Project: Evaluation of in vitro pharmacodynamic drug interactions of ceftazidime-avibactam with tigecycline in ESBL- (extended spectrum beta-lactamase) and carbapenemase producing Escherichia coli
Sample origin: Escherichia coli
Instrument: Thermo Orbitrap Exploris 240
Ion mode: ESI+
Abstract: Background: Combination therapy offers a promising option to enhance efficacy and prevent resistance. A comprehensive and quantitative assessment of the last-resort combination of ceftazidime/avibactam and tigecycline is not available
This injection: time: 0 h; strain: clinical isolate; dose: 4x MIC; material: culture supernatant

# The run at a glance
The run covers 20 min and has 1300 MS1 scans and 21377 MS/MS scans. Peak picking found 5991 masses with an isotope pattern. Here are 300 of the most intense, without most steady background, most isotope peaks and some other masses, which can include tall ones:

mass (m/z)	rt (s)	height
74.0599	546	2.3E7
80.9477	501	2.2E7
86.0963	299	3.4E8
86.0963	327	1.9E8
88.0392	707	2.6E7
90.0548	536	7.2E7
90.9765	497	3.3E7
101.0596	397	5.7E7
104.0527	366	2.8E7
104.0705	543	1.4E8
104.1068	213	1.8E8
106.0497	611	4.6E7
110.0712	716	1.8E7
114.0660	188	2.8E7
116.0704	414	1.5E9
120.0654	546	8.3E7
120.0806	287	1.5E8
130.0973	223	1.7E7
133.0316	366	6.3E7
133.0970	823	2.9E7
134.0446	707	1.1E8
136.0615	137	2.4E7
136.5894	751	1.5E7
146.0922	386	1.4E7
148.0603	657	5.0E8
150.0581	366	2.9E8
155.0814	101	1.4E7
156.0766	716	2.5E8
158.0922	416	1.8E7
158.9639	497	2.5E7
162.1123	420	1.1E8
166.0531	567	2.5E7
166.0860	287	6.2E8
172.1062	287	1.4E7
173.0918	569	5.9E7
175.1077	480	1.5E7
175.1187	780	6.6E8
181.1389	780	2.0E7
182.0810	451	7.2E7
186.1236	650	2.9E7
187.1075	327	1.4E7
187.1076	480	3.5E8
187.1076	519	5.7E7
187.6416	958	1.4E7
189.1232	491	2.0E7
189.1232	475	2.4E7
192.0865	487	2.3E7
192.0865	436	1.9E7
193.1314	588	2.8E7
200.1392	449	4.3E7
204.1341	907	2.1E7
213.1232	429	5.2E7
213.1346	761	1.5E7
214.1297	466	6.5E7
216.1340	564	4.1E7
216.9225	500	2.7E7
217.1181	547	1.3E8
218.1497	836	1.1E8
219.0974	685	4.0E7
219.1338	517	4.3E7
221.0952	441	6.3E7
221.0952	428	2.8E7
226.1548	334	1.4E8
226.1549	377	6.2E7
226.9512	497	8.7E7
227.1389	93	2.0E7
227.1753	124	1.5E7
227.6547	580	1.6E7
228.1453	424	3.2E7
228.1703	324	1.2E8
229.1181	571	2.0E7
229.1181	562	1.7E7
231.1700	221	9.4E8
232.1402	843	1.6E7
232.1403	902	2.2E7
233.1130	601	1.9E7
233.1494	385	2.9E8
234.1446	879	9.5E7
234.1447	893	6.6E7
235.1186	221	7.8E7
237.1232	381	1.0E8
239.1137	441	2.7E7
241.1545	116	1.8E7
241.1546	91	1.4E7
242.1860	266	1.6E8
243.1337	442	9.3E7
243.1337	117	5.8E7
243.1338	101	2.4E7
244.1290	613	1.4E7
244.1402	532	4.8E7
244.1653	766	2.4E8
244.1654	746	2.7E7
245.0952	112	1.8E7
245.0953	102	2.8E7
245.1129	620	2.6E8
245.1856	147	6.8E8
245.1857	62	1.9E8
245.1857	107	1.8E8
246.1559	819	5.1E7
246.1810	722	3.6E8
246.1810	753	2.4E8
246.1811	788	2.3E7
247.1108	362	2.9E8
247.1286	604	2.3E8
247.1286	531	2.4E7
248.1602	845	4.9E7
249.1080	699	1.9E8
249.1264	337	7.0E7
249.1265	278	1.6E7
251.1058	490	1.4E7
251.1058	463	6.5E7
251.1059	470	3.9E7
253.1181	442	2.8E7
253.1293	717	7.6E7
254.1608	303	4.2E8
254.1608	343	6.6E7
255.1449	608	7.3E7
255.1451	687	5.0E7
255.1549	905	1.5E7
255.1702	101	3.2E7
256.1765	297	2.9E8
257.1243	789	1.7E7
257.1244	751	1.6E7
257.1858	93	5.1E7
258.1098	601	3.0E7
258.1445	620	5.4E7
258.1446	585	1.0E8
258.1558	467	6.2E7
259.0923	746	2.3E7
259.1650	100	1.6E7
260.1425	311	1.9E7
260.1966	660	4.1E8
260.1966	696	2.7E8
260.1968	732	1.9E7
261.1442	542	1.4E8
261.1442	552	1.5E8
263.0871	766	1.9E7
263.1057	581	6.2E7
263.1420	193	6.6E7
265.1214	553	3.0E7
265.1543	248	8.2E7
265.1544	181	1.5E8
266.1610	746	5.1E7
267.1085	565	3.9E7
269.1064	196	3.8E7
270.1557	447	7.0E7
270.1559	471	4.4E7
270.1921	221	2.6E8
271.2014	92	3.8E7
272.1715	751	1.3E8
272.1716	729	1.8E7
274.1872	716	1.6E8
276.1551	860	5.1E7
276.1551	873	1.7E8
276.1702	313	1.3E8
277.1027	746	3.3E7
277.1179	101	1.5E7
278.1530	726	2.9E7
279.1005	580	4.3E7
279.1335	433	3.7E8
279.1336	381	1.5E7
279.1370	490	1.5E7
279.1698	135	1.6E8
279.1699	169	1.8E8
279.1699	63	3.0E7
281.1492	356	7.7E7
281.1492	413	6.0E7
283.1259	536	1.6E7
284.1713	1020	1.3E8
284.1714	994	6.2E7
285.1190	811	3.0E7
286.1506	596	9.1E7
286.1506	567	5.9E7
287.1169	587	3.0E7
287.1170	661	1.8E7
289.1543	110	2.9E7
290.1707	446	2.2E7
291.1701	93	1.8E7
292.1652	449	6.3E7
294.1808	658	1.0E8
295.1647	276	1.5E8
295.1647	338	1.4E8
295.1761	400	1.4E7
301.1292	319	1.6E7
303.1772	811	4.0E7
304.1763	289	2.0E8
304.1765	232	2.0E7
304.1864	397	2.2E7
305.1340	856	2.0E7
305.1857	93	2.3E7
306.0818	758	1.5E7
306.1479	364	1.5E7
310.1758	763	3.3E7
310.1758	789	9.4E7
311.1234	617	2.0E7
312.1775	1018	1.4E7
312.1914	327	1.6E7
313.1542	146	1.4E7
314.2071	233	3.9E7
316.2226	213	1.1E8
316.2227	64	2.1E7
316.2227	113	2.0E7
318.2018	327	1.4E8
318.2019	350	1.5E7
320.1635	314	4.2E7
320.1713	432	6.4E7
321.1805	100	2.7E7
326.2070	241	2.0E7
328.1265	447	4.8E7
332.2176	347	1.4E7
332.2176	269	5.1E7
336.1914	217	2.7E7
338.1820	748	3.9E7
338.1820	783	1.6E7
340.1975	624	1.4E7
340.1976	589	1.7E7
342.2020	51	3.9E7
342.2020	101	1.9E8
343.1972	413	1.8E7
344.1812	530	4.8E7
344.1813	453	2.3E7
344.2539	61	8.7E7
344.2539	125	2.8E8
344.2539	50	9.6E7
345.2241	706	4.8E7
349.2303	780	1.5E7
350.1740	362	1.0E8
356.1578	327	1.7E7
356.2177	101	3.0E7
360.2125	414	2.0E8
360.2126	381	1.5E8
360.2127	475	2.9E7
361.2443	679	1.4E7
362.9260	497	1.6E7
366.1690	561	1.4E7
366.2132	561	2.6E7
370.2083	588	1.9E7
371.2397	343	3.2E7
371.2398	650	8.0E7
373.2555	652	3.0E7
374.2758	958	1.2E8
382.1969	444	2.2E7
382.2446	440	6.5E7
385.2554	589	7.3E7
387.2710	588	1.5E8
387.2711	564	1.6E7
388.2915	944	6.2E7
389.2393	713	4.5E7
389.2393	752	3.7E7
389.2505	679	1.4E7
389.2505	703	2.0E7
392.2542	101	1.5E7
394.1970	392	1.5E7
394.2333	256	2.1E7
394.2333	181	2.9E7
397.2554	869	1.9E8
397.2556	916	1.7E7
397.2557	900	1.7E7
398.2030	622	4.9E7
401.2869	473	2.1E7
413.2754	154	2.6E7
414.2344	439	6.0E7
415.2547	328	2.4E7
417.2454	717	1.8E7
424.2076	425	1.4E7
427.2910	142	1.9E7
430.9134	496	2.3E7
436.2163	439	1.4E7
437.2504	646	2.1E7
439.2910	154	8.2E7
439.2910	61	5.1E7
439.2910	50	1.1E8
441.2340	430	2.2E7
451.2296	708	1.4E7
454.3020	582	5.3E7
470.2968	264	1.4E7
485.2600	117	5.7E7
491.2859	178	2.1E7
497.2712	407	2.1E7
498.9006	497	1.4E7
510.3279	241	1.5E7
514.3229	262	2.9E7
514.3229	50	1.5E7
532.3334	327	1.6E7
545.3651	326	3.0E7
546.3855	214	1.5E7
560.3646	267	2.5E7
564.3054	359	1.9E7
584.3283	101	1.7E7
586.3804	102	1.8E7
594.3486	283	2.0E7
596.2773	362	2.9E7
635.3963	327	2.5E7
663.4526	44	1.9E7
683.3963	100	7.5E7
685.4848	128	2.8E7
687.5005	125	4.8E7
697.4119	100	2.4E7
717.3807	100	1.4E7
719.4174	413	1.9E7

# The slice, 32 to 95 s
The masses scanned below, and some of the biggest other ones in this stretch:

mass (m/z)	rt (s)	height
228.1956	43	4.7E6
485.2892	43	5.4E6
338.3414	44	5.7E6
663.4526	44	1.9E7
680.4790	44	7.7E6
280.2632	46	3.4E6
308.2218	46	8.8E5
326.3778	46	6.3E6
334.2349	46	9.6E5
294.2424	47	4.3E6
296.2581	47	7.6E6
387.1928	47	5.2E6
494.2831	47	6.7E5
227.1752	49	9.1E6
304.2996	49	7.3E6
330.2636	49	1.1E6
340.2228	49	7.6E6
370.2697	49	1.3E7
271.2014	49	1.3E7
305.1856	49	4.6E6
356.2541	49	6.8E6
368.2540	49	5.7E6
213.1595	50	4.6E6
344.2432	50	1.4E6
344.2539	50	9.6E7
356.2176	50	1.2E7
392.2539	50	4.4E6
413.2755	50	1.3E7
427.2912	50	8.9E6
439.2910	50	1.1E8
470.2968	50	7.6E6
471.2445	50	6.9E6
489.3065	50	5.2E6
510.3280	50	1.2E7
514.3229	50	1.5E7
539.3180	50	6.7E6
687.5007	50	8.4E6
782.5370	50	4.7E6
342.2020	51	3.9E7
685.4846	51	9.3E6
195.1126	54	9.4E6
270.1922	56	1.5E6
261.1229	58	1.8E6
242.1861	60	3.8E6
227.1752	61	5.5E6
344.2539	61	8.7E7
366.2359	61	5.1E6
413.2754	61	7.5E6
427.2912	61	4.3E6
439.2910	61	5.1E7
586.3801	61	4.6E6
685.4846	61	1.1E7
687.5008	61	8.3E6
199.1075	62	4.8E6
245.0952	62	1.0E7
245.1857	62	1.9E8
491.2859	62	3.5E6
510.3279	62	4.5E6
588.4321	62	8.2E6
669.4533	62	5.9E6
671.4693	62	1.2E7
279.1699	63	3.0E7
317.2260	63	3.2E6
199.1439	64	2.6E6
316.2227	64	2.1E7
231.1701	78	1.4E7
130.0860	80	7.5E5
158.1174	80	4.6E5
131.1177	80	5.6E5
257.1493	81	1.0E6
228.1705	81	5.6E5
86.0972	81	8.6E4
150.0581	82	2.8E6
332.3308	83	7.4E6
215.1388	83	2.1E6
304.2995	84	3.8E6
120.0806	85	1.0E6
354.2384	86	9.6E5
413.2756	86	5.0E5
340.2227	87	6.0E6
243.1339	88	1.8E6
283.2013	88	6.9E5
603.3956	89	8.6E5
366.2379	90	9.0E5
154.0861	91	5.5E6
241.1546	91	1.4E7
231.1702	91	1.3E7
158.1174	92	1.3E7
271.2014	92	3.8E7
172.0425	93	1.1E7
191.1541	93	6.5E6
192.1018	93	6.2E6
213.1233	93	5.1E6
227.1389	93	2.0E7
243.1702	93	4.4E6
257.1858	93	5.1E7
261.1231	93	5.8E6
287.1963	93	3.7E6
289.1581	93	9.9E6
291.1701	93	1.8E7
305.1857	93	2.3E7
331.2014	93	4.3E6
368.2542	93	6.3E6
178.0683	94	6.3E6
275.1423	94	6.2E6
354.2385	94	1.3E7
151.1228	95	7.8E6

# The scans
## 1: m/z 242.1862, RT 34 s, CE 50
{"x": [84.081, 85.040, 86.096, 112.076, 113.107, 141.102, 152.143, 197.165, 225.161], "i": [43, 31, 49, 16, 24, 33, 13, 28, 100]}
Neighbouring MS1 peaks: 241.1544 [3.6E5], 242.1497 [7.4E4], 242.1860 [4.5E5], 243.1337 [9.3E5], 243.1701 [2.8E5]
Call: Ion C12H24N3O2+, likely [M+H]+ of C12H23N3O2; structure open.
Ranked candidates for C12H23N3O2 [M+H]+:
  34% 3-(4-aminobutyl)-6-(2-methylpropyl)piperazine-2,5-dione, CC(C)CC1NC(=O)C(CCCCN)NC1=O
  12% 3-(4-aminobutyl)-6-[(2S)-butan-2-yl]piperazine-2,5-dione, CCC(C)C1NC(=O)C(CCCCN)NC1=O (in silico)
  54% not listed
Annotated peaks:
  197.165 = C11H21N2O+ (CH3NO lost)
  152.143 = C10H18N+ (C2H6N2O2 lost)
  141.102 = C7H13N2O+ (C5H11NO lost)
  113.107 = C6H13N2+ (C6H11NO2 lost)
  112.076 = C6H10NO+ (C6H14N2O lost)
  86.096 = C5H12N+ (C7H12N2O2 lost)
  85.040 = C3H5N2O+ (C9H19NO lost)
  84.081 = C5H10N+ (C7H14N2O2 lost)

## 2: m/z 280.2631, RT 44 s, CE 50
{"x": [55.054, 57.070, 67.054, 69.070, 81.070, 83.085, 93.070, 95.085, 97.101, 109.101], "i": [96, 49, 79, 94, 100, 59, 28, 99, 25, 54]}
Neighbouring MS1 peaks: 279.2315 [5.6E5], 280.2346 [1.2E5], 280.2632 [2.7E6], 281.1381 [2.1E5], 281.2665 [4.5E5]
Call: A weak lead: FA 18:2 amide, C18H33NO, [M+H]+.
Annotated peaks:
  109.101 = C8H13+ (C10H21NO lost)
  97.101 = C7H13+ (C11H21NO lost)
  95.085 = C7H11+ (C11H23NO lost)
  93.070 = C7H9+ (C11H25NO lost)
  83.085 = C6H11+ (C12H23NO lost)
  81.070 = C6H9+ (C12H25NO lost)
  69.070 = C5H9+
  67.054 = C5H7+
  57.070 = C4H9+
  55.054 = C4H7+

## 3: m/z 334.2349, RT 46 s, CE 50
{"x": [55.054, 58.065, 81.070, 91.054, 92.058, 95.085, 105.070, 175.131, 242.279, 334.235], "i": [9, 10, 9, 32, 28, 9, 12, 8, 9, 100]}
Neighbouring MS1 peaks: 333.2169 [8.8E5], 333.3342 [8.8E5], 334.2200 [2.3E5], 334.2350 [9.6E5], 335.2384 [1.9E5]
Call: Ion formula C18H33NNaO3+; adduct and structure open. This ion alone may not settle the call.
Annotated peaks:
  334.235 = C18H33NNaO3+ (precursor)
  105.070 = C8H9+
  95.085 = C7H11+
  91.054 = C7H7+
  81.070 = C6H9+
  58.065 = C3H8N+
  55.054 = C4H7+

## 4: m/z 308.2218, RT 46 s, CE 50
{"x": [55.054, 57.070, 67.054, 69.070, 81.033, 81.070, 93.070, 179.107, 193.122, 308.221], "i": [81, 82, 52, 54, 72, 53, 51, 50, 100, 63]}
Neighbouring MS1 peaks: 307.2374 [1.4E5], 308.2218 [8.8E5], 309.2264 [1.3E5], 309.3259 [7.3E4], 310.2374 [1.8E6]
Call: Ion formula C18H30NO3+; adduct and structure open.
Annotated peaks:
  308.221 = C18H30NO3+ (precursor)
  193.122 = C12H17O2+ (C6H13NO lost)
  179.107 = C11H15O2+ (C7H15NO lost)
  93.070 = C7H9+
  81.070 = C6H9+
  81.033 = C5H5O+
  69.070 = C5H9+
  67.054 = C5H7+
  57.070 = C4H9+
  55.054 = C4H7+

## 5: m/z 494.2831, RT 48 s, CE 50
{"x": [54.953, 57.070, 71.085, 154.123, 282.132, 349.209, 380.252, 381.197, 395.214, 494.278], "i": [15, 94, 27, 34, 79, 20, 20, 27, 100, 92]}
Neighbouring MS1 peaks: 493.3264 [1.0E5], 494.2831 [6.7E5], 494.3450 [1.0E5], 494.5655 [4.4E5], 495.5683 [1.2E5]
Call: Ion C23H41N3NaO7+, likely [M+Na]+ of C23H41N3O7; structure open.
Annotated peaks:
  494.278 = C23H41N3NaO7+ (precursor)
  395.214 = C18H32N2NaO6+ (C5H9NO lost)
  380.252 = C18H35N3NaO4+ (C5H6O3 lost)
  349.209 = C17H30N2NaO4+ (C6H11NO3 lost)
  282.132 = C12H21NNaO5+
  154.123 = C9H16NO+
  71.085 = C5H11+
  57.070 = C4H9+

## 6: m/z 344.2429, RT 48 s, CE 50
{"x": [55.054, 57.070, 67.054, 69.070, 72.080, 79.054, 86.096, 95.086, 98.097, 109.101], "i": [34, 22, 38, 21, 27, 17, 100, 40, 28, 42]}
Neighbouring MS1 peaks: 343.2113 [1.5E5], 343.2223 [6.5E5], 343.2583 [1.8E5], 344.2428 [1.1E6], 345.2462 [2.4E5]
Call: Ion C18H34NO5+, likely [M+H]+ of C18H33NO5; structure open.
Annotated peaks:
  109.101 = C8H13+
  98.097 = C6H12N+
  95.086 = C7H11+
  86.096 = C5H12N+
  79.054 = C6H7+
  72.080 = C4H10N+
  69.070 = C5H9+
  67.054 = C5H7+
  57.070 = C4H9+
  55.054 = C4H7+

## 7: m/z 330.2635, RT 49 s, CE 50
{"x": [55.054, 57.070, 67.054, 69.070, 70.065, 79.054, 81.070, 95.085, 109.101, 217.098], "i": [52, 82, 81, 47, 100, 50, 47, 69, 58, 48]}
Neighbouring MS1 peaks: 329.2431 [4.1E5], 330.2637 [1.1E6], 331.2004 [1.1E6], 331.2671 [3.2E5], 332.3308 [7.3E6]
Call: Ion formula C18H36NO4+; adduct and structure open.
Annotated peaks:
  109.101 = C8H13+
  95.085 = C7H11+
  81.070 = C6H9+
  79.054 = C6H7+
  69.070 = C5H9+
  67.054 = C5H7+
  57.070 = C4H9+
  55.054 = C4H7+

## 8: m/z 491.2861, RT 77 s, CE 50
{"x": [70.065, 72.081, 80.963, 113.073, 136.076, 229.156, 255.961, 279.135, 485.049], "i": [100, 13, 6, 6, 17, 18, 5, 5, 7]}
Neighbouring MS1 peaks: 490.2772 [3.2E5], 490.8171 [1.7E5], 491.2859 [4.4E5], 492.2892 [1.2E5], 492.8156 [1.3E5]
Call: Ion C25H39N4O6+, likely [M+H]+ of C25H38N4O6; structure open.
Ranked candidates for C25H38N4O6 [M+H]+:
  21% tyrosyl-l-valyl-l-prolyl-l-leucine, CC(C)CC(NC(=O)C1CCCN1C(=O)C(NC(=O)C(N)Cc1ccc(O)cc1)C(C)C)C(=O)O
  4% CCC(C)C(NC(=O)C1CCCN1C(=O)C(NC(=O)C(N)Cc1ccc(O)cc1)C(C)C)C(=O)O (in silico)
  75% not listed
Annotated peaks:
  136.076 = C8H10NO+
  72.081 = C4H10N+
  70.065 = C4H8N+

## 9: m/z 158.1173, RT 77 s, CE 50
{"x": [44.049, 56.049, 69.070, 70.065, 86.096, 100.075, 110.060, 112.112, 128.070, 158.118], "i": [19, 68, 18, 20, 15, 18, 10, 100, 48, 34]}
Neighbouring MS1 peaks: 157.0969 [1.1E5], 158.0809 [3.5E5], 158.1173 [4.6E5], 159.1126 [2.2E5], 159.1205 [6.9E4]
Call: Ion formula C8H16NO2+; adduct and structure open. Likely class: Carboxylic acids and derivatives.
Annotated peaks:
  158.118 = C8H16NO2+ (precursor)
  128.070 = C6H10NO2+ (C2H6 lost)
  112.112 = C7H14N+ (CH2O2 lost)
  110.060 = C6H8NO+
  100.075 = C5H10NO+ (C3H6O lost)
  86.096 = C5H12N+ (C3H4O2 lost)
  70.065 = C4H8N+ (C4H8O2 lost)
  69.070 = C5H9+ (C3H7NO2 lost)
  56.049 = C3H6N+ (C5H10O2 lost)
  44.049 = C2H6N+ (C6H10O2 lost)

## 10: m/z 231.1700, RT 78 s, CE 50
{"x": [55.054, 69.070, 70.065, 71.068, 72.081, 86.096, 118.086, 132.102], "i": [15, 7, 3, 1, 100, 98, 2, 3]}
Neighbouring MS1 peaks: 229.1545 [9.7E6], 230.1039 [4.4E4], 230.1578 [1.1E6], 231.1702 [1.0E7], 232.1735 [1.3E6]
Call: C11H22N2O3, seen as [M+H]+. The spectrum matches ValylIsoleucine, CCC(C)C(NC(=O)C(N)C(C)C)C(=O)O (MSI level 2). Ambiguous: Leucylvaline (CC(C)CC(N)C(=O)NC(C(=O)O)C(C)C) fits too. Compound class: Organic acids and derivatives > Carboxylic acids and derivatives.
Annotated peaks:
  132.102 = C6H14NO2+ (C5H9NO lost)
  86.096 = C5H12N+ (C6H11NO3 lost)
  72.081 = C4H10N+ (C7H13NO3 lost)
  70.065 = C4H8N+ (C7H15NO3 lost)
  55.054 = C4H7+ (C7H16N2O3 lost)

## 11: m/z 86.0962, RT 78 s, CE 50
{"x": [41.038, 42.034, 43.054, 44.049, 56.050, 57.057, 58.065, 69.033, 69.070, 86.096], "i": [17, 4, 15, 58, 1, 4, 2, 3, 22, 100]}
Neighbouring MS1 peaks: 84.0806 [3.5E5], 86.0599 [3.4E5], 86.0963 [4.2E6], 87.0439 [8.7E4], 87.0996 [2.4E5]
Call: Ion formula C5H12N+; adduct and structure open.
Annotated peaks:
  86.096 = C5H12N+ (precursor)
  69.070 = C5H9+ (NH3 lost)
  44.049 = C2H6N+ (C3H6 lost)
  43.054 = C3H7+ (C2H5N lost)
  42.034 = C2H4N+ (C3H8 lost)
  41.038 = C3H5+ (C2H7N lost)

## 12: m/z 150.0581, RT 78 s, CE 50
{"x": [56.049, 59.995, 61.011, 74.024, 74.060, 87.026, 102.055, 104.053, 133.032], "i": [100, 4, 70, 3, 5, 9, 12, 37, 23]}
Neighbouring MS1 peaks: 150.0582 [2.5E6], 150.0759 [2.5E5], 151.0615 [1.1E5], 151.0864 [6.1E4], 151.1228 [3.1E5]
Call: Methionine, C5H11NO2S, [M+H]+, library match (level 2). SMILES CSCCC(N)C(=O)O. Compound class: Carboxylic acids and derivatives.
Annotated peaks:
  133.032 = C5H9O2S+ (NH3 lost)
  104.053 = C4H10NS+ (CH2O2 lost)
  102.055 = C4H8NO2+ (CH4S lost)
  87.026 = C4H7S+ (CH5NO2 lost)
  74.060 = C3H8NO+ (C2H4OS lost)
  74.024 = C2H4NO2+ (C3H8S lost)
  61.011 = C2H5S+ (C3H7NO2 lost)
  56.049 = C3H6N+ (C2H6O2S lost)

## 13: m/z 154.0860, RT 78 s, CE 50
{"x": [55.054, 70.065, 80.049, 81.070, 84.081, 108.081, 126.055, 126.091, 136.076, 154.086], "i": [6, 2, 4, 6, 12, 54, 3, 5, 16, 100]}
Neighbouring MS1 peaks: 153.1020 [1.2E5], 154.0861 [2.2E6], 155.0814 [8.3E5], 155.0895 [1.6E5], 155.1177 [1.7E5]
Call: Ion formula C8H12NO2+; adduct and structure open.
Ranked candidates for C8H11NO2 [M+H]+:
  13% 3-pyrrolidin-1-yl-2H-furan-5-one, O=C1C=C(N2CCCC2)CO1
  87% not listed
Annotated peaks:
  154.086 = C8H12NO2+ (precursor)
  136.076 = C8H10NO+ (H2O lost)
  126.091 = C7H12NO+ (CO lost)
  126.055 = C6H8NO2+ (C2H4 lost)
  108.081 = C7H10N+ (CH2O2 lost)
  84.081 = C5H10N+ (C3H2O2 lost)
  81.070 = C6H9+ (C2H3NO2 lost)
  80.049 = C5H6N+ (C3H6O2 lost)
  70.065 = C4H8N+ (C4H4O2 lost)
  55.054 = C4H7+ (C4H5NO2 lost)

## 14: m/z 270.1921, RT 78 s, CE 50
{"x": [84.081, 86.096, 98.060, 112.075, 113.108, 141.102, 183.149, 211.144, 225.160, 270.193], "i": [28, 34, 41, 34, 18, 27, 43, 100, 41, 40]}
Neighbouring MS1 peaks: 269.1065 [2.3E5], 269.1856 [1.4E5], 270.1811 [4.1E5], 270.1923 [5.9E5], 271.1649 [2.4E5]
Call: Ion C12H24N5O2+, likely [M+H]+ of C12H23N5O2; structure open. Likely class: Carboxylic acids and derivatives.
Ranked candidates for C12H23N5O2 [M+H]+:
  19% cyclo(L-Leu-Arg), CC(C)CC1NC(=O)C(CCCNC(=N)N)NC1=O
  3% CCC(C)C1NC(=O)C(CCCNC(=N)N)NC1=O (in silico)
  78% not listed
Annotated peaks:
  270.193 = C12H24N5O2+ (precursor)
  211.144 = C11H19N2O2+ (CH5N3 lost)
  183.149 = C10H19N2O+ (C2H5N3O lost)
  141.102 = C7H13N2O+ (C5H11N3O lost)
  113.108 = C6H13N2+ (C6H11N3O2 lost)
  112.075 = C6H10NO+ (C6H14N4O lost)
  98.060 = C5H8NO+ (C7H16N4O lost)
  86.096 = C5H12N+ (C7H12N4O2 lost)
  84.081 = C5H10N+ (C7H14N4O2 lost)

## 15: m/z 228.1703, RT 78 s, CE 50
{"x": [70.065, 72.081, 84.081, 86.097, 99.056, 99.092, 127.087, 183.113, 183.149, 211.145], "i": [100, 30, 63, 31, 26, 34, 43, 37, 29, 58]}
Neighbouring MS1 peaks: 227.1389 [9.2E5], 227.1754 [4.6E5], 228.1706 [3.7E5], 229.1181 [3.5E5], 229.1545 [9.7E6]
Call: Ion formula C11H22N3O2+; adduct and structure open.
Annotated peaks:
  183.149 = C10H19N2O+ (CH3NO lost)
  183.113 = C9H15N2O2+ (C2H7N lost)
  127.087 = C6H11N2O+ (C5H11NO lost)
  99.092 = C5H11N2+ (C6H11NO2 lost)
  99.056 = C4H7N2O+ (C7H15NO lost)
  86.097 = C5H12N+ (C6H10N2O2 lost)
  84.081 = C5H10N+ (C6H12N2O2 lost)
  72.081 = C4H10N+ (C7H12N2O2 lost)
  70.065 = C4H8N+ (C7H14N2O2 lost)

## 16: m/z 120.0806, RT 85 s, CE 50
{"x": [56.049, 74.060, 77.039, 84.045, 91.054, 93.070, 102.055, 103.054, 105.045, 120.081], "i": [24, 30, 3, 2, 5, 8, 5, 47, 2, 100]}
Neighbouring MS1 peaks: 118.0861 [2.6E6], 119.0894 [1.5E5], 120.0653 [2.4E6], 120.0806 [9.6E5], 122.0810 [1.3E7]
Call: Ion formula C8H10N+; adduct and structure open.
Annotated peaks:
  120.081 = C8H10N+ (precursor)
  103.054 = C8H7+ (NH3 lost)
  93.070 = C7H9+ (HCN lost)
  91.054 = C7H7+ (CH3N lost)
  77.039 = C6H5+ (C2H5N lost)
  56.049 = C3H6N+ (C5H4 lost)

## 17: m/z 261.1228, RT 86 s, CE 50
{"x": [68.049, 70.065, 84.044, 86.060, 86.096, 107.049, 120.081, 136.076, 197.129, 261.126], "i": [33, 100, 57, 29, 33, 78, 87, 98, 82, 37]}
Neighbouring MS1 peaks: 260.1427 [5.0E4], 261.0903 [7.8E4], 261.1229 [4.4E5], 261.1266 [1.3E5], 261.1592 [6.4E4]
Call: Tentative: cyclo(tyrosyl-prolyl) (C14H16N2O3, [M+H]+), O=C1NC(Cc2ccc(O)cc2)C(=O)N2CCCC12, or a close isomer.
Annotated peaks:
  136.076 = C8H10NO+ (C6H7NO2 lost)
  120.081 = C8H10N+ (C6H7NO3 lost)
  107.049 = C7H7O+ (C7H10N2O2 lost)
  84.044 = C4H6NO+ (C10H11NO2 lost)
  70.065 = C4H8N+ (C10H9NO3 lost)

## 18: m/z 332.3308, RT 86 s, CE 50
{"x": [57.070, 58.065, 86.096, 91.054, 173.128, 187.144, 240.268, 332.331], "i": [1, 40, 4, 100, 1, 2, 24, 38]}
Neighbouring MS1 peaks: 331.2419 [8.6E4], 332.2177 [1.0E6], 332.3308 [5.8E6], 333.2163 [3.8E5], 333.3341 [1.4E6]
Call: Ion formula C23H42N+; adduct and structure open. Likely class: Benzene and substituted derivatives.
Annotated peaks:
  332.331 = C23H42N+ (precursor)
  240.268 = C16H34N+ (C7H8 lost)
  91.054 = C7H7+
  58.065 = C3H8N+

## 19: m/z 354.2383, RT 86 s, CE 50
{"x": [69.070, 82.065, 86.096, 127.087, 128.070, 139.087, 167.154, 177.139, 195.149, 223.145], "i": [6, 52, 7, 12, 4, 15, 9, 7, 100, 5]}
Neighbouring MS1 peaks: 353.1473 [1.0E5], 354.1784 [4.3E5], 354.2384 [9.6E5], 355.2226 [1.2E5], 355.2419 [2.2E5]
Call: Ion C18H32N3O4+, likely [M+H]+ of C18H31N3O4; structure open. Likely class: Carboxylic acids and derivatives.
Annotated peaks:
  195.149 = C11H19N2O+ (C7H13NO3 lost)
  177.139 = C11H17N2+ (C7H15NO4 lost)
  167.154 = C10H19N2+ (C8H13NO4 lost)
  139.087 = C7H11N2O+
  128.070 = C6H10NO2+
  127.087 = C6H11N2O+
  86.096 = C5H12N+
  82.065 = C5H8N+
  69.070 = C5H9+

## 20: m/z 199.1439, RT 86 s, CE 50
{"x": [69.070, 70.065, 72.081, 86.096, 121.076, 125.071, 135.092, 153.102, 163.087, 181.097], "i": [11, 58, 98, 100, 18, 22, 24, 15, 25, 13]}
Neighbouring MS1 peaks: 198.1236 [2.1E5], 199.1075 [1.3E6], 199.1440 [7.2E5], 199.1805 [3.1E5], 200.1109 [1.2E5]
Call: Ion formula C10H19N2O2+; adduct and structure open.
Ranked candidates for C10H18N2O2 [M+H]+:
  22% 3,6-Diisopropylpiperazine-2,5-dione, CC(C)C1NC(=O)C(C(C)C)NC1=O
  14% 3-propan-2-yl-6-propylpiperazine-2,5-dione, CCCC1NC(=O)C(C(C)C)NC1=O
  64% not listed
Annotated peaks:
  153.102 = C8H13N2O+ (C2H6O lost)
  135.092 = C8H11N2+
  125.071 = C6H9N2O+ (C4H10O lost)
  121.076 = C7H9N2+
  86.096 = C5H12N+ (C5H7NO2 lost)
  72.081 = C4H10N+ (C6H9NO2 lost)
  70.065 = C4H8N+ (C6H11NO2 lost)
  69.070 = C5H9+ (C5H10N2O2 lost)

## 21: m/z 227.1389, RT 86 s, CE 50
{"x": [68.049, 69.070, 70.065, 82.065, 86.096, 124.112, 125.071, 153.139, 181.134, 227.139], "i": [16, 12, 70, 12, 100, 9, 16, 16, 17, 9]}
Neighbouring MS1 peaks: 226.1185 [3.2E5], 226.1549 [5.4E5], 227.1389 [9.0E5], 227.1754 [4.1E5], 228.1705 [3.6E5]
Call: Ion C11H19N2O3+, likely [M+H]+ of C11H18N2O3; structure open. Likely class: Carboxylic acids and derivatives.
Ranked candidates for C11H18N2O3 [M+H]+:
  8% CCC(C)C1NC(=O)C2C(O)CCN2C1=O
  5% CCC(C)C1NC(=O)C2CCC(O)N2C1=O
  4% cyclo(2-Hydroxy-Pro-Leu), CC(C)CC1NC(=O)C2(O)CCCN2C1=O
  4% Staphyloamide A, CCC(C)C1NC(=O)C2(O)CCCN2C1=O
  3% CC(C)CC1NC(=O)C2C(O)CCN2C1=O
  76% not listed
Annotated peaks:
  227.139 = C11H19N2O3+ (precursor)
  181.134 = C10H17N2O+ (CH2O2 lost)
  153.139 = C9H17N2+ (C2H2O3 lost)
  125.071 = C6H9N2O+ (C5H10O2 lost)
  124.112 = C8H14N+ (C3H5NO3 lost)
  86.096 = C5H12N+ (C6H7NO3 lost)
  82.065 = C5H8N+ (C6H11NO3 lost)
  70.065 = C4H8N+ (C7H11NO3 lost)
  69.070 = C5H9+ (C6H10N2O3 lost)
  68.049 = C4H6N+ (C7H13NO3 lost)

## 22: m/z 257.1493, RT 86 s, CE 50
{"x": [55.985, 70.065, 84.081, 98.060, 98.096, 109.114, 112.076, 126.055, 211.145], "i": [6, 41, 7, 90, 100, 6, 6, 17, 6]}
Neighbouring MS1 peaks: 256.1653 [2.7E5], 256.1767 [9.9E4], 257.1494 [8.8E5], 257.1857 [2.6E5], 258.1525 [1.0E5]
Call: Ion C12H21N2O4+, likely [M+H]+ of C12H20N2O4; structure open. Likely class: Carboxylic acids and derivatives.
Ranked candidates for C12H20N2O4 [M+H]+:
  10% CCC(C)C(NC(=O)CN1CCCC1=O)C(=O)O
  6% CC(C)CC(NC(=O)C1CCCN1C=O)C(=O)O (in silico)
  5% CCC(C)C(NC(=O)C1CCCN1C=O)C(=O)O (in silico)
  3% CC(C)CC(NC(=O)CN1CCCC1=O)C(=O)O
  76% not listed
Annotated peaks:
  126.055 = C6H8NO2+ (C6H13NO2 lost)
  112.076 = C6H10NO+ (C6H11NO3 lost)
  98.096 = C6H12N+ (C6H9NO4 lost)
  98.060 = C5H8NO+ (C7H13NO3 lost)
  84.081 = C5H10N+ (C7H11NO4 lost)
  70.065 = C4H8N+ (C8H13NO4 lost)

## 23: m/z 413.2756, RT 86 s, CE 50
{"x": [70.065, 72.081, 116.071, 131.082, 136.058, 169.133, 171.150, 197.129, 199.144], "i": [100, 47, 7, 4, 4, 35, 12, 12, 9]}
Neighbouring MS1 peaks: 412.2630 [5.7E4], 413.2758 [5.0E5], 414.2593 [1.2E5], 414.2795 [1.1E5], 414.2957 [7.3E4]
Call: Ion C20H37N4O5+, likely [M+H]+ of C20H36N4O5; structure open. Likely class: Polypeptides.
Ranked candidates for C20H36N4O5 [M+H]+:
  20% CC(C)C(NC(=O)C(NC(=O)C(NC(=O)C1CCCN1)C(C)C)C(C)C)C(=O)O (in silico)
  80% not listed
Annotated peaks:
  199.144 = C10H19N2O2+
  171.150 = C9H19N2O+
  169.133 = C9H17N2O+
  131.082 = C5H11N2O2+
  116.071 = C5H10NO2+
  72.081 = C4H10N+
  70.065 = C4H8N+

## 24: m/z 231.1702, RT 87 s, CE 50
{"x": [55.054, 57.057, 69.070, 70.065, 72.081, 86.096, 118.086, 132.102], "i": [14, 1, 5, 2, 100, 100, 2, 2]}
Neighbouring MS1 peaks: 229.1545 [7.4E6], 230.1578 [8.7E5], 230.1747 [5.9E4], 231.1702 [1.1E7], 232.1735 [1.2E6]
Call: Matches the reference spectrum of ValylIsoleucine. Formula C11H22N2O3, ion [M+H]+, structure CCC(C)C(NC(=O)C(N)C(C)C)C(=O)O. The isomer Leucylvaline (CC(C)CC(N)C(=O)NC(C(=O)O)C(C)C) fits about as well. Belongs to Organic acids and derivatives / Carboxylic acids and derivatives.
Annotated peaks:
  132.102 = C6H14NO2+ (C5H9NO lost)
  86.096 = C5H12N+ (C6H11NO3 lost)
  72.081 = C4H10N+ (C7H13NO3 lost)
  70.065 = C4H8N+ (C7H15NO3 lost)
  55.054 = C4H7+ (C7H16N2O3 lost)

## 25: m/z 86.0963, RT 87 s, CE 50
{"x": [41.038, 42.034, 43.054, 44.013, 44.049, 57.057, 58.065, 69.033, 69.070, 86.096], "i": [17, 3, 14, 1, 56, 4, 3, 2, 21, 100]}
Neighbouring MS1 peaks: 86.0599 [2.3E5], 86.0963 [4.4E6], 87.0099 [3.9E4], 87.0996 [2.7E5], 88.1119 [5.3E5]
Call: Ion formula C5H12N+; adduct and structure open.
Annotated peaks:
  86.096 = C5H12N+ (precursor)
  69.070 = C5H9+ (NH3 lost)
  58.065 = C3H8N+ (C2H4 lost)
  44.049 = C2H6N+ (C3H6 lost)
  43.054 = C3H7+ (C2H5N lost)
  42.034 = C2H4N+ (C3H8 lost)
  41.038 = C3H5+ (C2H7N lost)

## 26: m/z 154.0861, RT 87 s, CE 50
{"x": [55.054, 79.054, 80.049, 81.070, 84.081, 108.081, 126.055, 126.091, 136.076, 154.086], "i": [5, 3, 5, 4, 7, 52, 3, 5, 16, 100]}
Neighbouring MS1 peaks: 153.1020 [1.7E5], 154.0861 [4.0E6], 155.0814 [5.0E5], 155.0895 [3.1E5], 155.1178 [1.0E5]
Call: Ion formula C8H12NO2+; adduct and structure open.
Ranked candidates for C8H11NO2 [M+H]+:
  12% 3-pyrrolidin-1-yl-2H-furan-5-one, O=C1C=C(N2CCCC2)CO1
  88% not listed
Annotated peaks:
  154.086 = C8H12NO2+ (precursor)
  136.076 = C8H10NO+ (H2O lost)
  126.091 = C7H12NO+ (CO lost)
  126.055 = C6H8NO2+ (C2H4 lost)
  108.081 = C7H10N+ (CH2O2 lost)
  84.081 = C5H10N+ (C3H2O2 lost)
  81.070 = C6H9+ (C2H3NO2 lost)
  80.049 = C5H6N+ (C3H6O2 lost)
  79.054 = C6H7+ (C2H5NO2 lost)
  55.054 = C4H7+ (C4H5NO2 lost)

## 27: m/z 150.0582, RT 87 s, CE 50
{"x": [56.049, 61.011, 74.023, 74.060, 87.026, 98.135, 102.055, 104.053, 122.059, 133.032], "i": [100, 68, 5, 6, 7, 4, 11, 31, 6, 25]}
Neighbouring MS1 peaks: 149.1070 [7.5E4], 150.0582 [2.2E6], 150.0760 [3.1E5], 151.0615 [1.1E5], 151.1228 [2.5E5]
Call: [M+H]+, C5H11NO2S, NC(CCSC)C(=O)O, Methionine [level 2]. Class: Organic acids and derivatives / Carboxylic acids and derivatives.
Annotated peaks:
  133.032 = C5H9O2S+ (NH3 lost)
  104.053 = C4H10NS+ (CH2O2 lost)
  102.055 = C4H8NO2+ (CH4S lost)
  87.026 = C4H7S+ (CH5NO2 lost)
  74.060 = C3H8NO+ (C2H4OS lost)
  74.023 = C2H4NO2+ (C3H8S lost)
  61.011 = C2H5S+ (C3H7NO2 lost)
  56.049 = C3H6N+ (C2H6O2S lost)

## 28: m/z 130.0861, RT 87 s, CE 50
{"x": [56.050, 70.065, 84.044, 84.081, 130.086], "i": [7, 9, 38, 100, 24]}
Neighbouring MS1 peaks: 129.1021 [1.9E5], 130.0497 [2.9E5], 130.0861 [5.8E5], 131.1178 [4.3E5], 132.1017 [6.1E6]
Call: Ion C6H12NO2+, likely [M+H]+ of C6H11NO2; structure open. Likely class: Carboxylic acids and derivatives.
Ranked candidates for C6H11NO2 [M+H]+:
  35% Pipecolic acid, O=C(O)C1CCCCN1
  65% not listed
Annotated peaks:
  130.086 = C6H12NO2+ (precursor)
  84.081 = C5H10N+ (CH2O2 lost)
  84.044 = C4H6NO+ (C2H6O lost)
  70.065 = C4H8N+ (C2H4O2 lost)
  56.050 = C3H6N+ (C3H6O2 lost)

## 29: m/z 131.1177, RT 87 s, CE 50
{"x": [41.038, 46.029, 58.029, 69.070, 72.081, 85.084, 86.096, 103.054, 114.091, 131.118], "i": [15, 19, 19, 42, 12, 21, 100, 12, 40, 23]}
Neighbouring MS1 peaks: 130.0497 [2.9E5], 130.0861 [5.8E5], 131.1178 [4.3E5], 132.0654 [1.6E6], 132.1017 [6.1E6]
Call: Ion C6H15N2O+, likely [M+H]+ of C6H14N2O; structure open. Likely class: Carboxylic acids and derivatives.
Ranked candidates for C6H14N2O [M+H]+:
  45% N-(5-aminopentyl)formamide, NCCCCCNC=O
  55% not listed
Annotated peaks:
  131.118 = C6H15N2O+ (precursor)
  114.091 = C6H12NO+ (NH3 lost)
  86.096 = C5H12N+ (CH3NO lost)
  72.081 = C4H10N+ (C2H5NO lost)
  69.070 = C5H9+ (CH6N2O lost)
  58.029 = C2H4NO+ (C4H11N lost)
  46.029 = CH4NO+ (C5H11N lost)
  41.038 = C3H5+ (C3H10N2O lost)

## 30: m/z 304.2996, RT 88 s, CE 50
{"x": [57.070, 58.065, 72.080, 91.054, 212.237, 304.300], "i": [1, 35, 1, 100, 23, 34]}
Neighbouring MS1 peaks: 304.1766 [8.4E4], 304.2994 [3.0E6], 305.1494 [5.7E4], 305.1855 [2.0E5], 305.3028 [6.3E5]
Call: Ion formula C21H38N+; adduct and structure open.
Annotated peaks:
  304.300 = C21H38N+ (precursor)
  212.237 = C14H30N+ (C7H8 lost)
  91.054 = C7H7+
  58.065 = C3H8N+

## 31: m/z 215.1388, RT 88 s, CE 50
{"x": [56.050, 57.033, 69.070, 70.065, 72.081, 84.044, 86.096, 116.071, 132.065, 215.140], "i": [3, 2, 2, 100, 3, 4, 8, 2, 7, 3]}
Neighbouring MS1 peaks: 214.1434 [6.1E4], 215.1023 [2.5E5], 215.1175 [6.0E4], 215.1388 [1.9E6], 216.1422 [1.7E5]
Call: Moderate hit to H-Pro-Val-OH, CC(C)C(NC(=O)C1CCCN1)C(=O)O; C10H18N2O3 as [M+H]+. The formula is firmer than the structure.
Annotated peaks:
  215.140 = C10H19N2O3+ (precursor)
  116.071 = C5H10NO2+ (C5H9NO lost)
  86.096 = C5H12N+ (C5H7NO3 lost)
  84.044 = C4H6NO+ (C6H13NO2 lost)
  72.081 = C4H10N+ (C6H9NO3 lost)
  70.065 = C4H8N+ (C6H11NO3 lost)
  69.070 = C5H9+ (C5H10N2O3 lost)

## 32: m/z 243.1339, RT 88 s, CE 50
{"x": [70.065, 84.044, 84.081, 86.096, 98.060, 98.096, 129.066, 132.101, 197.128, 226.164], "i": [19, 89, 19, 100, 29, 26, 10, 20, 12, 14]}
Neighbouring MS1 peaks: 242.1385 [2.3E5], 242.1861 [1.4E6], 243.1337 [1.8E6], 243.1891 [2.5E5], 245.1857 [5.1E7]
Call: Ion formula C11H19N2O4+; adduct and structure open.
Annotated peaks:
  197.128 = C10H17N2O2+ (CH2O2 lost)
  132.101 = C6H14NO2+ (C5H5NO2 lost)
  129.066 = C5H9N2O2+ (C6H10O2 lost)
  98.096 = C6H12N+ (C5H7NO4 lost)
  98.060 = C5H8NO+ (C6H11NO3 lost)
  86.096 = C5H12N+ (C6H7NO4 lost)
  84.081 = C5H10N+ (C6H9NO4 lost)
  84.044 = C4H6NO+ (C7H13NO3 lost)
  70.065 = C4H8N+ (C7H11NO4 lost)

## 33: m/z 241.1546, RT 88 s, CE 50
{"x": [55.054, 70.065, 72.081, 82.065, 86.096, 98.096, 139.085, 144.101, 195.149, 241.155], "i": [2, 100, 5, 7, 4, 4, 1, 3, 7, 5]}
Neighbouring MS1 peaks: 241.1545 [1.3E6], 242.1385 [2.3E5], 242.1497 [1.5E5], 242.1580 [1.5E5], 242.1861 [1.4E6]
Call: Ion C12H21N2O3+, likely [M+H]+ of C12H20N2O3; structure open. Likely class: Carboxylic acids and derivatives.
Ranked candidates for C12H20N2O3 [M+H]+:
  41% O=C(NC1(C(=O)O)CCCCC1)C1CCCN1
  59% not listed
Annotated peaks:
  241.155 = C12H21N2O3+ (precursor)
  195.149 = C11H19N2O+ (CH2O2 lost)
  98.096 = C6H12N+ (C6H9NO3 lost)
  82.065 = C5H8N+ (C7H13NO3 lost)
  72.081 = C4H10N+ (C8H11NO3 lost)
  70.065 = C4H8N+ (C8H13NO3 lost)

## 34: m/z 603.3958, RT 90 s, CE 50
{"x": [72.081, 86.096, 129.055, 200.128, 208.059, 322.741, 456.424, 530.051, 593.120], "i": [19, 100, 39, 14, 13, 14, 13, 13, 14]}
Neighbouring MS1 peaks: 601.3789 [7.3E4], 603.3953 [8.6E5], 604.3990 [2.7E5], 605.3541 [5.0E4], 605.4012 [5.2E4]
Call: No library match. Ranked ion formulas (unconfirmed): C29H55N4O9+, score 0.24. Small ions: 129.055 C6H9O3+, 86.096 C5H12N+, 72.081 C4H10N+. Commonly read as 86.096 (leucine or isoleucine immonium), though other structures fit.

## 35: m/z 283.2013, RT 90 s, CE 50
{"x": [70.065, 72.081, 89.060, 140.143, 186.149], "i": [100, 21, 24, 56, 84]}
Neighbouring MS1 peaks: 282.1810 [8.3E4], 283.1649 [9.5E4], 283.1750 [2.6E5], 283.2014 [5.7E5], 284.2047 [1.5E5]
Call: Ion C15H27N2O3+, likely [M+H]+ of C15H26N2O3; structure open. Likely class: Carboxylic acids and derivatives.
Annotated peaks:
  186.149 = C10H20NO2+ (C5H7NO lost)
  140.143 = C9H18N+ (C6H9NO3 lost)
  72.081 = C4H10N+
  70.065 = C4H8N+

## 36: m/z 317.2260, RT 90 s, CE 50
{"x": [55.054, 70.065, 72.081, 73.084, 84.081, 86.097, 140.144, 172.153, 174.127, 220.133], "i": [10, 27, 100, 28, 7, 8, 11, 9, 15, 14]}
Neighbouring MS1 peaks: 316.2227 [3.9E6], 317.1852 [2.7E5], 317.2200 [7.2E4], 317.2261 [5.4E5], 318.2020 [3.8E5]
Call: Ion C15H30N3O4+, likely [M+H]+ of C15H29N3O4; structure open. What was isolated is the M+1 isotope of that ion.

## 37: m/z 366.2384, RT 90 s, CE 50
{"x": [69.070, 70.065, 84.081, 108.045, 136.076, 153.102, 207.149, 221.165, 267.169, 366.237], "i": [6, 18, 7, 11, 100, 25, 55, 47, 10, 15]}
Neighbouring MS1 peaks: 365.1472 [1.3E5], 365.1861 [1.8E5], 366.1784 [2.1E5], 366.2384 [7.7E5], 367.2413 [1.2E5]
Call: Ion formula C19H32N3O4+; adduct and structure open. This ion alone may not settle the call.
Annotated peaks:
  366.237 = C19H32N3O4+ (precursor)
  221.165 = C13H21N2O+ (C6H11NO3 lost)
  207.149 = C12H19N2O+ (C7H13NO3 lost)
  153.102 = C8H13N2O+
  136.076 = C8H10NO+
  108.045 = C6H6NO+
  84.081 = C5H10N+
  70.065 = C4H8N+
  69.070 = C5H9+

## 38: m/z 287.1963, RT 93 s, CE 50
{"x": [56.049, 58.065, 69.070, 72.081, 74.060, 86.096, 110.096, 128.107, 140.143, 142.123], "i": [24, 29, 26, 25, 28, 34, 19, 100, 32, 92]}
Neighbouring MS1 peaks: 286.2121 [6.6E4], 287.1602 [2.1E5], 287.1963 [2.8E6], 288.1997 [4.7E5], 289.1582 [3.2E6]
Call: Ion C14H27N2O4+, likely [M+H]+ of C14H26N2O4; structure open.
Annotated peaks:
  142.123 = C8H16NO+ (C6H11NO3 lost)
  140.143 = C9H18N+ (C5H9NO4 lost)
  128.107 = C7H14NO+ (C7H13NO3 lost)
  110.096 = C7H12N+ (C7H15NO4 lost)
  86.096 = C5H12N+
  74.060 = C3H8NO+
  72.081 = C4H10N+
  69.070 = C5H9+
  58.065 = C3H8N+
  56.049 = C3H6N+

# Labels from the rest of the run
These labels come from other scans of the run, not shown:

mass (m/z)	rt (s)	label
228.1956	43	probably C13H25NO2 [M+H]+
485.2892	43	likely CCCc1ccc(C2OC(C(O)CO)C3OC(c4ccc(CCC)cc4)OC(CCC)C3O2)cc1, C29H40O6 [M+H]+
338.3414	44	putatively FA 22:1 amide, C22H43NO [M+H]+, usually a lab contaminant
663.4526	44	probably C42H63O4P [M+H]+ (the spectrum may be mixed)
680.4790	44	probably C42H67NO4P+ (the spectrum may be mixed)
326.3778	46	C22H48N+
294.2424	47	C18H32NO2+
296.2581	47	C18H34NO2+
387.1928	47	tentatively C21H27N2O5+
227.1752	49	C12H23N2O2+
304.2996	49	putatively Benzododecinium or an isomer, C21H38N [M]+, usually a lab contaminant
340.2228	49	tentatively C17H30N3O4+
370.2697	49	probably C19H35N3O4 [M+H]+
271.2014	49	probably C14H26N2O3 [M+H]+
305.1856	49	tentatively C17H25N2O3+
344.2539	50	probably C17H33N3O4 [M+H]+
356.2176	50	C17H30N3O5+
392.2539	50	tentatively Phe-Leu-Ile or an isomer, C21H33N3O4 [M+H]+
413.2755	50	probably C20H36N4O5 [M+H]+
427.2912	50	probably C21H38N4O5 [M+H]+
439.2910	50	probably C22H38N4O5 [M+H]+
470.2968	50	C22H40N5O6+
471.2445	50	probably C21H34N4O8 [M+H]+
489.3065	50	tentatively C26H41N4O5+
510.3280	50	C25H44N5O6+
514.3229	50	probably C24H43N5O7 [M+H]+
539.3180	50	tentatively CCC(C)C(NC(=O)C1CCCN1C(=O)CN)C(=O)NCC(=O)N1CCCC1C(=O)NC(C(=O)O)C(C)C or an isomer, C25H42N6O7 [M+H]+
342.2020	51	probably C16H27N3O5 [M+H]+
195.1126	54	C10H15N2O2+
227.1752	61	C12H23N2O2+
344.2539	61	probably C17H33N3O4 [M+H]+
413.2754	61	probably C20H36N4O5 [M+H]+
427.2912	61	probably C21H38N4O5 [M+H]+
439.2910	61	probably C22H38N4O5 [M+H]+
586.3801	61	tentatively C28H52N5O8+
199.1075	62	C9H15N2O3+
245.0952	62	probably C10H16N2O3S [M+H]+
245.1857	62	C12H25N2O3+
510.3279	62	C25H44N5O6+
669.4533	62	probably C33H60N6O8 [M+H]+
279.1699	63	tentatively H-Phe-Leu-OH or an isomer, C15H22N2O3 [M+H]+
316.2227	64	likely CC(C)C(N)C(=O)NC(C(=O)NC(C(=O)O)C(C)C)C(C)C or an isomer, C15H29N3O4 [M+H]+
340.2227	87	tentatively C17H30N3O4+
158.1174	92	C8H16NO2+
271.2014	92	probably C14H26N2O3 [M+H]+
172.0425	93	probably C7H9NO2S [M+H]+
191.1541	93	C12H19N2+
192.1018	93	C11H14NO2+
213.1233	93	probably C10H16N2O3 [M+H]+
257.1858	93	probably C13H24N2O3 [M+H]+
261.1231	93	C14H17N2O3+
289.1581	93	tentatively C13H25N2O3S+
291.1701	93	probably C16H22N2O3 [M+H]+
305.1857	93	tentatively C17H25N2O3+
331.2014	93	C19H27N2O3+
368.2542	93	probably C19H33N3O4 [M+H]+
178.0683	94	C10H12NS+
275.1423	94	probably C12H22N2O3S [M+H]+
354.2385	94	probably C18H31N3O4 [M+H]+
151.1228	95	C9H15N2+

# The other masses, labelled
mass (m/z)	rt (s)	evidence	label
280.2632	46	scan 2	tentatively FA 18:2 amide, C18H33NO [M+H]+
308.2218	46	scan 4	C18H30NO3+
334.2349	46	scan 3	probably C18H33NNaO3+
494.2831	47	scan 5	probably C23H41N3O7 [M+Na]+
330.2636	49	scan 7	C18H36NO4+
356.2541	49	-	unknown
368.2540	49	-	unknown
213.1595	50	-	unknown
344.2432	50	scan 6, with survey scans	probably an isotope peak of 342.2383, and not the ion that its scan alone suggests
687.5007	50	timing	probably [2M+H]+ of the molecule that gives 344.2539 (C17H33N3O4)
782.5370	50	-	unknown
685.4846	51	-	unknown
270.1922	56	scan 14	probably C12H23N5O2 [M+H]+
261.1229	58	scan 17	tentatively cyclo(tyrosyl-prolyl) or an isomer, C14H16N2O3 [M+H]+
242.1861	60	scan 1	probably C12H23N3O2 [M+H]+
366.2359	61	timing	probably [M+Na]+ of the molecule that gives 344.2539 (C17H33N3O4)
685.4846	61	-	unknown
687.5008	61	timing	probably [2M+H]+ of the molecule that gives 344.2539 (C17H33N3O4)
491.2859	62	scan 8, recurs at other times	probably C25H38N4O6 [M+H]+ (perhaps background, or a peak's tail)
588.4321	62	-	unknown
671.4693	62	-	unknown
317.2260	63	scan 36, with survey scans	probably an isotope peak of 316.2227
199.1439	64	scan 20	C10H19N2O2+
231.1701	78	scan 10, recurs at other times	putatively ValylIsoleucine or an isomer, C11H22N2O3 [M+H]+ (perhaps background, or a peak's tail)
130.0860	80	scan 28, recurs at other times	probably C6H11NO2 [M+H]+ (perhaps background, or a peak's tail)
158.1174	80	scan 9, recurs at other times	C8H16NO2+ (perhaps background, or a peak's tail)
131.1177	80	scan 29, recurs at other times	probably C6H14N2O [M+H]+ (perhaps background, or a peak's tail)
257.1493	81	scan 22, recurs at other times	probably C12H20N2O4 [M+H]+ (perhaps background, or a peak's tail)
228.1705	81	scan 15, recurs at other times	C11H22N3O2+ (perhaps background, or a peak's tail)
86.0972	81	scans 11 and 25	C5H12N+
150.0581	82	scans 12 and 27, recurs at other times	putatively Methionine, C5H11NO2S [M+H]+ (perhaps background, or a peak's tail)
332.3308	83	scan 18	C23H42N+
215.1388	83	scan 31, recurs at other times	tentatively H-Pro-Val-OH or an isomer, C10H18N2O3 [M+H]+ (perhaps background, or a peak's tail)
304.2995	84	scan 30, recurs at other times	C21H38N+ (perhaps background, or a peak's tail)
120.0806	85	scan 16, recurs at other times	C8H10N+ (perhaps background, or a peak's tail)
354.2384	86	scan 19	probably C18H31N3O4 [M+H]+
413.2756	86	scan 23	probably C20H36N4O5 [M+H]+
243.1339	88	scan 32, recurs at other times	C11H19N2O4+ (perhaps background, or a peak's tail)
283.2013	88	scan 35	probably C15H26N2O3 [M+H]+
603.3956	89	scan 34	unknown
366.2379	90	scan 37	probably C19H32N3O4+
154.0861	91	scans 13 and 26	C8H12NO2+
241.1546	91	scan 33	probably C12H20N2O3 [M+H]+
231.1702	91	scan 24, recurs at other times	putatively ValylIsoleucine or an isomer, C11H22N2O3 [M+H]+ (perhaps background, or a peak's tail)
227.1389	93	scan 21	probably C11H18N2O3 [M+H]+
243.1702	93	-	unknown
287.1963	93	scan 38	probably C14H26N2O4 [M+H]+

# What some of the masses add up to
- At 50 s, 2 masses probably come from one molecule, C17H33N3O4: 344.2539 [M+H]+ and 687.5007 [2M+H]+.
- At 61 s, 3 masses probably come from one molecule, C17H33N3O4: 344.2539 [M+H]+, 366.2359 [M+Na]+ and 687.5008 [2M+H]+.